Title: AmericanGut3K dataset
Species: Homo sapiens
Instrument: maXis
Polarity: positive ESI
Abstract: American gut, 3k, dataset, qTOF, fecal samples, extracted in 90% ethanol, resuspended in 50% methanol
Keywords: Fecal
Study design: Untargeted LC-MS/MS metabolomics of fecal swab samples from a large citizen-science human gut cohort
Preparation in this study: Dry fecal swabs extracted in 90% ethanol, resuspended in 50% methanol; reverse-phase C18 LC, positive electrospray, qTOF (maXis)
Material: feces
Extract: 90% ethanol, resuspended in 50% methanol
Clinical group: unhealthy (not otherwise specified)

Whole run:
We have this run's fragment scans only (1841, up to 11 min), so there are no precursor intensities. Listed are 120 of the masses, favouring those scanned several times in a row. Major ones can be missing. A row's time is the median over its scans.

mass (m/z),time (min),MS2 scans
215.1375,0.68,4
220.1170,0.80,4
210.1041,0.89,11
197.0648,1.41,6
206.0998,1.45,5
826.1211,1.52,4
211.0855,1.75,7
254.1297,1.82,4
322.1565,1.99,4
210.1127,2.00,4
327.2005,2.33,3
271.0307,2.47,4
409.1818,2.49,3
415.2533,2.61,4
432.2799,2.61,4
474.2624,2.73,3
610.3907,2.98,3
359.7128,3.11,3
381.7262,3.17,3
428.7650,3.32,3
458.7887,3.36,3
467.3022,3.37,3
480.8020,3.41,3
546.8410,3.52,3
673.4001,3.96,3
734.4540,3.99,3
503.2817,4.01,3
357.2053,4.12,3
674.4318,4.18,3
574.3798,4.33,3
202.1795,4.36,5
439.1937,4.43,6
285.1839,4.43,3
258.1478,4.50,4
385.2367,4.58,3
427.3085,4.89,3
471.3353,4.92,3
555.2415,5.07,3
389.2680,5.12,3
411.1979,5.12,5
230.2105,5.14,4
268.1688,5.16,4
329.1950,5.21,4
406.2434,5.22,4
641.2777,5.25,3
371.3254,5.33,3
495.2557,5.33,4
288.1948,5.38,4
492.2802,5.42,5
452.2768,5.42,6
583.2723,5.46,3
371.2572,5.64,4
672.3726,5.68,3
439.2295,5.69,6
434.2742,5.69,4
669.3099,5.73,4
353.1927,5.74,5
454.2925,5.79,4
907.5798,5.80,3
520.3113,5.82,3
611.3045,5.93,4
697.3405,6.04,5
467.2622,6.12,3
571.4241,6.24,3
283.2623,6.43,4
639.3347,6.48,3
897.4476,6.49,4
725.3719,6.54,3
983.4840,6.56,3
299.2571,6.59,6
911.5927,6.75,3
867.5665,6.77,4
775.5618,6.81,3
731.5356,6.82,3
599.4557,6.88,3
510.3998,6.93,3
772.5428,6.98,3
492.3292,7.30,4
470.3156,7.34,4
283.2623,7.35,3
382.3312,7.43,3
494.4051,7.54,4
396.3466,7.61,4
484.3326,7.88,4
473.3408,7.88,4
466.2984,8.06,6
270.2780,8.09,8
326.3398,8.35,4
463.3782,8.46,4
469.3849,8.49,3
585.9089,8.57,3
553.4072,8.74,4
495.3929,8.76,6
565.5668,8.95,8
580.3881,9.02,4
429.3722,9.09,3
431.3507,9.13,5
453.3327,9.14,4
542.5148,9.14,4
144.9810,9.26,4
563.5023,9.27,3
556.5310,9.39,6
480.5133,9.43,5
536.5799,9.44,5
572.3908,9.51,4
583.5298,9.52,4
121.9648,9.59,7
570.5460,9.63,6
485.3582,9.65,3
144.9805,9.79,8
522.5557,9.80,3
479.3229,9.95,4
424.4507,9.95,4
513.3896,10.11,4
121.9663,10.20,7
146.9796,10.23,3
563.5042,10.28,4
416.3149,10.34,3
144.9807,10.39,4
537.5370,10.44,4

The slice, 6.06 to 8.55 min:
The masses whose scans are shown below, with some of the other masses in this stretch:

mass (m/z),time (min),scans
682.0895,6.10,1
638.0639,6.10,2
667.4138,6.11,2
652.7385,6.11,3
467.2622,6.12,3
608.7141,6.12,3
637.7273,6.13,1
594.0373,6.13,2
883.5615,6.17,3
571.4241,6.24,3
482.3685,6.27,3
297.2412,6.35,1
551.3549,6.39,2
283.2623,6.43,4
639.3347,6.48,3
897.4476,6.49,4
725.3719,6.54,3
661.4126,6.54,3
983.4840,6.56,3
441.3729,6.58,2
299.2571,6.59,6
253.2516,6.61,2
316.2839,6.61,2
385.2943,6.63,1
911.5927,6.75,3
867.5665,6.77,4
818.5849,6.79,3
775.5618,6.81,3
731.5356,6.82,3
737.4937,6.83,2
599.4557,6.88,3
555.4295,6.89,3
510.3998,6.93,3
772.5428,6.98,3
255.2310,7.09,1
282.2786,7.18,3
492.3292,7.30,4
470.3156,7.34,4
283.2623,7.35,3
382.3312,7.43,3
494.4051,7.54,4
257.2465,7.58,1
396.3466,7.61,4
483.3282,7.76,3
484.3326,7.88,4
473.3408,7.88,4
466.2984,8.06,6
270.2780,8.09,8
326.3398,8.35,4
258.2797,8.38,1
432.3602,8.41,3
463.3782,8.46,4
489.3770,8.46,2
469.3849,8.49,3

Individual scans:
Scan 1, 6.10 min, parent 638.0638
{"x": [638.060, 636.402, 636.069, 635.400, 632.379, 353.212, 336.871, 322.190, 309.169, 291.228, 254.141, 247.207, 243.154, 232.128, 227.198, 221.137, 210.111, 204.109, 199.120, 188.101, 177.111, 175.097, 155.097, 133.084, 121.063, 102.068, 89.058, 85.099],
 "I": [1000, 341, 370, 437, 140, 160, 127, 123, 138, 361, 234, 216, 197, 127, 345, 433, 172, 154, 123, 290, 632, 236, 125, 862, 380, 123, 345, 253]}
Fragments with one fitting formula: 89.058 C4H9O2+, 85.099 C6H13+.

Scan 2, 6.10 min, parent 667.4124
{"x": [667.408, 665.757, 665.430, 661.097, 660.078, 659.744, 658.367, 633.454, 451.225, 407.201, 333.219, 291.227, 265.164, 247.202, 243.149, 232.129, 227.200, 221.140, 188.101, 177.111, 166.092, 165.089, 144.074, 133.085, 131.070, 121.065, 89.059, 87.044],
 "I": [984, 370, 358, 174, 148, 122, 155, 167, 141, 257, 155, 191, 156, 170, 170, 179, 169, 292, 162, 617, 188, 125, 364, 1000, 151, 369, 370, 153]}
Fragments with one fitting formula: 144.074 C5H10N3O2+, 89.059 C4H9O2+, 87.044 C4H7O2+.

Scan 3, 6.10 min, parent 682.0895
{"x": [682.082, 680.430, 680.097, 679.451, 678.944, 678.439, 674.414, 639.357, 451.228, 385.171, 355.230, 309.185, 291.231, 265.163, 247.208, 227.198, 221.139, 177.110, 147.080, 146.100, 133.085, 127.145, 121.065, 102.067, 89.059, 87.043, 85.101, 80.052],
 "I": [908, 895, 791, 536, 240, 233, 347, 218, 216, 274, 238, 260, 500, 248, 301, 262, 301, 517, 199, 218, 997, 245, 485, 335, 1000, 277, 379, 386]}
Fragments with one fitting formula: 89.059 C4H9O2+, 87.043 C4H7O2+, 85.101 C6H13+.

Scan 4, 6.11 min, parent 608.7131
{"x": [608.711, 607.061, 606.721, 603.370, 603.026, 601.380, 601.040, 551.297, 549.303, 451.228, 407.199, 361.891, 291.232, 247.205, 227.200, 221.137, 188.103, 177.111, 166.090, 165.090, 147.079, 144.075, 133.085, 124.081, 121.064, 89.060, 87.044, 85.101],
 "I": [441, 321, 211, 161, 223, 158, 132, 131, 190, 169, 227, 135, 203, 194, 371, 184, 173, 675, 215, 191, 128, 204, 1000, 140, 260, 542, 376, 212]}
Fragments with one fitting formula: 144.075 C5H10N3O2+, 89.060 C4H9O2+, 87.044 C4H7O2+, 85.101 C6H13+.

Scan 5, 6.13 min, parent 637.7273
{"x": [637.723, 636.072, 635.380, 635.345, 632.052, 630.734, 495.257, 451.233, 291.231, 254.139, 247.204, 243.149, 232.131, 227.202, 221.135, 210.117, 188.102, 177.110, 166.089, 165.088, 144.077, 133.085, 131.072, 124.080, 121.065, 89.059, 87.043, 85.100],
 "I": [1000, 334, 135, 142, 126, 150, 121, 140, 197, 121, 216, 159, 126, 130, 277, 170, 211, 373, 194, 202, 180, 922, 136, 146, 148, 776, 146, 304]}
Fragments with one fitting formula: 89.059 C4H9O2+, 87.043 C4H7O2+, 85.100 C6H13+.

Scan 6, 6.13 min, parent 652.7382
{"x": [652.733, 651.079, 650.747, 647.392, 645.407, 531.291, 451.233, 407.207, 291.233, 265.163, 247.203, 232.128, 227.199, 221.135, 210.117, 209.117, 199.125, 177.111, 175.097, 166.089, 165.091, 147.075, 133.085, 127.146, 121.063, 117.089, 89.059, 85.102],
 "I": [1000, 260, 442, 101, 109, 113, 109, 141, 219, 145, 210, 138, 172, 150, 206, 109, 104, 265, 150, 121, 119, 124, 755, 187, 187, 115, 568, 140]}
Fragments with one fitting formula: 89.059 C4H9O2+, 85.102 C6H13+.

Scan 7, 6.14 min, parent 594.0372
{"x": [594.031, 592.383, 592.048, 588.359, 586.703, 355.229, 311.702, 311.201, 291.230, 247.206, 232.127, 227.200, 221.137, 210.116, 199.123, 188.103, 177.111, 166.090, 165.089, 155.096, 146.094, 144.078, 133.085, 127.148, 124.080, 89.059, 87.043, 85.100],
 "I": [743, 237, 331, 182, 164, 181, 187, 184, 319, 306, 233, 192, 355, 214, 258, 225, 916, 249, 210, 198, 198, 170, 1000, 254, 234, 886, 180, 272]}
Fragments with one fitting formula: 127.148 C9H19+, 89.059 C4H9O2+, 87.043 C4H7O2+, 85.100 C6H13+.

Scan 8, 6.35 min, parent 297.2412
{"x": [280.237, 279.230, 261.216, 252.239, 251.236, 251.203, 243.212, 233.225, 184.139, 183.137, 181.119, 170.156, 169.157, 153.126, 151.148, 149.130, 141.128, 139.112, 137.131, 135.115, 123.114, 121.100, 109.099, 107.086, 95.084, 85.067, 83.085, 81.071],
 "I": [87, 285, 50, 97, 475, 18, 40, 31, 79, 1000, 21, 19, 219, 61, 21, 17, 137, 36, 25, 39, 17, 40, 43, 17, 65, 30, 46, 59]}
Ion formula C18H33O3+; adduct and structure open.
Peak formulas, by exact mass:
- 279.230 C18H31O2+ loss of H2O
- 251.236 C17H31O+ loss of CH2O2
- 183.137 C11H19O2+
- 169.157 C11H21O+
- 153.126 C10H17O+
- 109.099 C8H13+
- 95.084 C7H11+
- 83.085 C6H11+

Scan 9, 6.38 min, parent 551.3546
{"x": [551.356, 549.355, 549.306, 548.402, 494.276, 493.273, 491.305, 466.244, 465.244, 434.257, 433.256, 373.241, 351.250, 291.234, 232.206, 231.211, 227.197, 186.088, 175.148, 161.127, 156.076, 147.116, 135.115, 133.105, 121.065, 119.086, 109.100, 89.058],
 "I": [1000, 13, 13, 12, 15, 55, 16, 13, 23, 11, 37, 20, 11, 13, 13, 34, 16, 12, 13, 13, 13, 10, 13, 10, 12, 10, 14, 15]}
Ion formula C29H52NaO8+; adduct and structure open. Another ion of the same compound would help confirm this.
Peak formulas, by exact mass:
- 551.356 C29H52NaO8+ (precursor)
- 493.273 C25H42NaO8+ loss of C4H10
- 465.244 C23H38NaO8+ loss of C6H14
- 433.256 C23H38NaO6+
- 231.211 C17H27+
- 227.197 C14H27O2+
- 175.148 C13H19+
- 147.116 C11H15+
- 135.115 C10H15+
- 121.065 C8H9O+
- 119.086 C9H11+
- 109.100 C8H13+

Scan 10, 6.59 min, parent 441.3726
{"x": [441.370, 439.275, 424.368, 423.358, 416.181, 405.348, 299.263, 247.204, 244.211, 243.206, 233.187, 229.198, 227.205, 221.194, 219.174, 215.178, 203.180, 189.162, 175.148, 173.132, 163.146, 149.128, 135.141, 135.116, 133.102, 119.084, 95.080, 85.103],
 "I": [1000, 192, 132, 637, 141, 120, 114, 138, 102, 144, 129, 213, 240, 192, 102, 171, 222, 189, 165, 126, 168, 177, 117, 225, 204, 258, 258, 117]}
Ion formula C30H49O2+; adduct and structure open.
Peak formulas, by exact mass:
- 441.370 C30H49O2+ (precursor)
- 423.358 C30H47O+ loss of H2O
- 405.348 C30H45+ loss of 2 H2O
- 247.204 C17H27O+
- 233.187 C16H25O+
- 219.174 C15H23O+
- 215.178 C16H23+
- 203.180 C15H23+
- 189.162 C14H21+
- 175.148 C13H19+
- 173.132 C13H17+
- 163.146 C12H19+
- 135.116 C10H15+
- 133.102 C10H13+
- 119.084 C9H11+

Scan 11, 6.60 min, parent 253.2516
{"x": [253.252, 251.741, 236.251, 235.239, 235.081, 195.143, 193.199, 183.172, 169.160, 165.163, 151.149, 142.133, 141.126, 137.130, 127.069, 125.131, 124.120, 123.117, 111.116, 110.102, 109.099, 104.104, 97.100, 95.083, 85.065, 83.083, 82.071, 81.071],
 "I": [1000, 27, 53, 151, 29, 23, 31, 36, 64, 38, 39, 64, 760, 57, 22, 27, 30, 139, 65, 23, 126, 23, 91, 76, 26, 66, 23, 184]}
Ion formula C17H33O+; adduct and structure open.
Peak formulas, by exact mass:
- 253.252 C17H33O+ (precursor)
- 235.239 C17H31+ loss of H2O
- 183.172 C12H23O+ loss of C5H10
- 165.163 C12H21+ loss of C5H12O
- 141.126 C9H17O+
- 123.117 C9H15+
- 111.116 C8H15+
- 109.099 C8H13+
- 97.100 C7H13+
- 81.071 C6H9+

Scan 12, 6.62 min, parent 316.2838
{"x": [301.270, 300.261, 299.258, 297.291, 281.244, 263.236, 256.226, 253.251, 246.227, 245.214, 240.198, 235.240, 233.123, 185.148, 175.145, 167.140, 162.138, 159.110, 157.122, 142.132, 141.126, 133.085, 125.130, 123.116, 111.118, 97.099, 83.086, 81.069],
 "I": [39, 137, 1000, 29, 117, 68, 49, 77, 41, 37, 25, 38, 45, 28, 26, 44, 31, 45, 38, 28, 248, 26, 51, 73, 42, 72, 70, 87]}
Ion formula C18H38NO3+; adduct and structure open. Class: Fatty Acyls.
Peak formulas, by exact mass:
- 299.258 C18H35O3+ loss of NH3
- 281.244 C18H33O2+ loss of H2O + NH3
- 263.236 C18H31O+ loss of 2 H2O + NH3
- 256.226 C15H30NO2+ loss of C3H8O
- 253.251 C17H33O+ loss of CH5NO2
- 141.126 C9H17O+
- 125.130 C9H17+
- 123.116 C9H15+
- 83.086 C6H11+
- 81.069 C6H9+

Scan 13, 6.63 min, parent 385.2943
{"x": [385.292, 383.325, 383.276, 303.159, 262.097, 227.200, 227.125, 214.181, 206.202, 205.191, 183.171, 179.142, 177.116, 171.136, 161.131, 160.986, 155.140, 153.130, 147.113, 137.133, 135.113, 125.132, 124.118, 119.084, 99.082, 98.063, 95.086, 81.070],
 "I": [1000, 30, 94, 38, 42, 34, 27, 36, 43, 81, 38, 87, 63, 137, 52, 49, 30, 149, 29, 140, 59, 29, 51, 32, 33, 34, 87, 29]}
Best ion formula, uncertain: C22H41O5+. A better scan would help confirm this.

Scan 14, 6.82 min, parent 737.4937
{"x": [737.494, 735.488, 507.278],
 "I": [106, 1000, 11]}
Best ion formula, uncertain: C36H74NaO13+. Another ion of the same compound would help confirm this.

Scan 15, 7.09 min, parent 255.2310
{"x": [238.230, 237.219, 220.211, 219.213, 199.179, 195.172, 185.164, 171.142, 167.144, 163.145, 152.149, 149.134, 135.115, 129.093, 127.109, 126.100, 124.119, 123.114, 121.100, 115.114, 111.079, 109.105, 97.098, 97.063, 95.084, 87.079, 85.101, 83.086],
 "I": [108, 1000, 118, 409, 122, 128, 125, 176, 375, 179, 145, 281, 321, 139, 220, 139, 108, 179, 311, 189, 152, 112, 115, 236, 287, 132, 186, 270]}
Ion formula C16H31O2+; adduct and structure open.
Peak formulas, by exact mass:
- 237.219 C16H29O+ loss of H2O
- 195.172 C13H23O+ loss of C3H8O
- 135.115 C10H15+
- 127.109 C8H15O+
- 121.100 C9H13+
- 111.079 C7H11O+
- 97.063 C6H9O+
- 95.084 C7H11+
- 87.079 C5H11O+
- 85.101 C6H13+
- 83.086 C6H11+

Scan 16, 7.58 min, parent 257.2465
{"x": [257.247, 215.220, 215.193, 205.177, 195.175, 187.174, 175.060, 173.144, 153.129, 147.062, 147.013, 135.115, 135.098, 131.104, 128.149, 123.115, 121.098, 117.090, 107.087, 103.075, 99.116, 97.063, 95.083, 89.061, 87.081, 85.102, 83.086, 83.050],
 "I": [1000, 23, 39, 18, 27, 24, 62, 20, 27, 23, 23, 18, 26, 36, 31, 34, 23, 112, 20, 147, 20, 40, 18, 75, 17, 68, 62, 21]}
Ion formula C16H33O2+; adduct and structure open.
Chance of each structure for C16H32O2 [M+H]+:
- Methyl pentadecanoate, CCCCCCCCCCCCCCC(=O)OC 0.47
- Palmitic acid, CCCCCCCCCCCCCCCC(=O)O 0.03
- Ethyl myristate, CCCCCCCCCCCCCC(=O)OCC 0.03
- something else 0.47
Peak formulas, by exact mass:
- 257.247 C16H33O2+ (precursor)
- 135.115 C10H15+
- 131.104 C7H15O2+
- 123.115 C9H15+
- 117.090 C6H13O2+
- 103.075 C5H11O2+
- 99.116 C7H15+
- 97.063 C6H9O+
- 87.081 C5H11O+
- 85.102 C6H13+
- 83.086 C6H11+
- 83.050 C5H7O+

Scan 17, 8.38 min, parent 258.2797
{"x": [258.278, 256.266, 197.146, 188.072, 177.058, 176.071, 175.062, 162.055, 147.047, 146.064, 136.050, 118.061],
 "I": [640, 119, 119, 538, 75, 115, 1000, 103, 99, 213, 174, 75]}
Best ion formula, uncertain: C16H36NO+. A better scan would help confirm this. Some main peaks are unassigned, so the spectrum may be mixed.

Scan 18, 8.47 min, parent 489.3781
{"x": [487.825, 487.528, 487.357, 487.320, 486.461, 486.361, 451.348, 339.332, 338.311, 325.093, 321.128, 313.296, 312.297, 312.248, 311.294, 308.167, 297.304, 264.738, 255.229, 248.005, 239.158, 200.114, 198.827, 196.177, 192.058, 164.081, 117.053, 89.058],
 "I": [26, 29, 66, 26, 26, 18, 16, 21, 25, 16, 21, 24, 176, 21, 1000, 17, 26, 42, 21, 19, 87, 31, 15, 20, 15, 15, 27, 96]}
C27H53O7+; most likely C27H52O7 as [M+H]+. No structure assigned.
Chance of each structure for C27H52O7 [M+H]+:
- CCCCCCCCCCCCCCCCCC(=O)OCCOCCOCCOCCC(=O)O 0.23
- CCCCCCCCCCCCCCCCCC(=O)OCCOCCOCCOCC(=O)OC 0.04
- something else 0.73
Peak formulas, by exact mass:
- 311.294 C20H39O2+

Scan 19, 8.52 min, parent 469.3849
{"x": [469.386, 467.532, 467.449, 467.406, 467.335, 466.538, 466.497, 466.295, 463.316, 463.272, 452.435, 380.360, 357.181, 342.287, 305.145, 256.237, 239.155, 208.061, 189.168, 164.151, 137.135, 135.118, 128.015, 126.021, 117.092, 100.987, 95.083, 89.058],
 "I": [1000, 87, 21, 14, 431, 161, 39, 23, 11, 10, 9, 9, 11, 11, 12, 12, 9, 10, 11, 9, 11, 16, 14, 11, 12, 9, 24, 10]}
Best ion formula, uncertain: C26H54NaO5+. Another ion of the same compound would help confirm this.

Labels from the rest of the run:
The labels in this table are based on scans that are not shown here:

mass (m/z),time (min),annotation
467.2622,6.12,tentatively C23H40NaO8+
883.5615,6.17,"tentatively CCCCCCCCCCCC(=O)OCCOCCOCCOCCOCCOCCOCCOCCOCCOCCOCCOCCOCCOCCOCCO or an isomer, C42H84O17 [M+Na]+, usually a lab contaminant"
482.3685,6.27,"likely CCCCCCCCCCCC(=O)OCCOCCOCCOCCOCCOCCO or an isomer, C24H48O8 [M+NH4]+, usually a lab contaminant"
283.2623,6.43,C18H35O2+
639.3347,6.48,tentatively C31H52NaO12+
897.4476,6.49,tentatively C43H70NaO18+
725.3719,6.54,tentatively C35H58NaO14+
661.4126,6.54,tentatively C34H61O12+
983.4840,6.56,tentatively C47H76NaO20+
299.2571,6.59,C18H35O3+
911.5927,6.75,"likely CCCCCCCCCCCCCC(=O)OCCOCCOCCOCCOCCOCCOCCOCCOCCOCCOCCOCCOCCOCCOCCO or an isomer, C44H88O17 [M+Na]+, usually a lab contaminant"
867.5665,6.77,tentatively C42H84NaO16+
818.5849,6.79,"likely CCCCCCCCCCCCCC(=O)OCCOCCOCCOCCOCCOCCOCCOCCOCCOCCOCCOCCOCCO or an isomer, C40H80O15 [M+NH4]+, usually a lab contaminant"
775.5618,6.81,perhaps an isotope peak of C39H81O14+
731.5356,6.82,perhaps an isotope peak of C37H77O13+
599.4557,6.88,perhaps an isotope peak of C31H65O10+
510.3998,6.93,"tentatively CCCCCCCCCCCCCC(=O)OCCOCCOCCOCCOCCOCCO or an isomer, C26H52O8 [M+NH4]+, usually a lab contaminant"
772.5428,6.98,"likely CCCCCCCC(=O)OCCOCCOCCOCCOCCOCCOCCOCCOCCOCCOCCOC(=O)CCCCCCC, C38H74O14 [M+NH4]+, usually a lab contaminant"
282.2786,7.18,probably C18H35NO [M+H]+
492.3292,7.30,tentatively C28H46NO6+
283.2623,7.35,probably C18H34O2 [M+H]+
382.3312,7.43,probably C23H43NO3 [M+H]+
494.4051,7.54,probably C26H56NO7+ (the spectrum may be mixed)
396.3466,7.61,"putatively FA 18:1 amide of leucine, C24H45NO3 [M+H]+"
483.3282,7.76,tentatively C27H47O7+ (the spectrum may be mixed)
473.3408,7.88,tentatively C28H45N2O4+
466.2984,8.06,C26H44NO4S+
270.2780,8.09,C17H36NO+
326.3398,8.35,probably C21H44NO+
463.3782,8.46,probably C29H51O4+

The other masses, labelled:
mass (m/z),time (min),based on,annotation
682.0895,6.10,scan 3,unlabelled
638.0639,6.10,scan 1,unlabelled
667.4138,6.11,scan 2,unlabelled
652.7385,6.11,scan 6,unlabelled
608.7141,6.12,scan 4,unlabelled
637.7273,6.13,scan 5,unlabelled
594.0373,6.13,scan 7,unlabelled
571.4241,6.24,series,"likely an ethoxylated polymer, one of a series with steps of C2H4O"
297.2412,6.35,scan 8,C18H33O3+
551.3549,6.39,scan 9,probably C29H52NaO8+
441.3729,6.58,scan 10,C30H49O2+
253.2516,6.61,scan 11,C17H33O+
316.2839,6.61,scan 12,C18H38NO3+
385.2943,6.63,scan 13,tentatively C22H41O5+
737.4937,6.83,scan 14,tentatively C36H74NaO13+
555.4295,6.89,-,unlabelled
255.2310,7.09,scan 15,C16H31O2+
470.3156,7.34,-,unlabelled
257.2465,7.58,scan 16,C16H33O2+
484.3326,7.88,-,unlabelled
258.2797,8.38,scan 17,tentatively C16H36NO+ (the spectrum may be mixed)
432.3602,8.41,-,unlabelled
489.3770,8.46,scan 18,probably C27H52O7 [M+H]+
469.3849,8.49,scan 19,tentatively C26H54NaO5+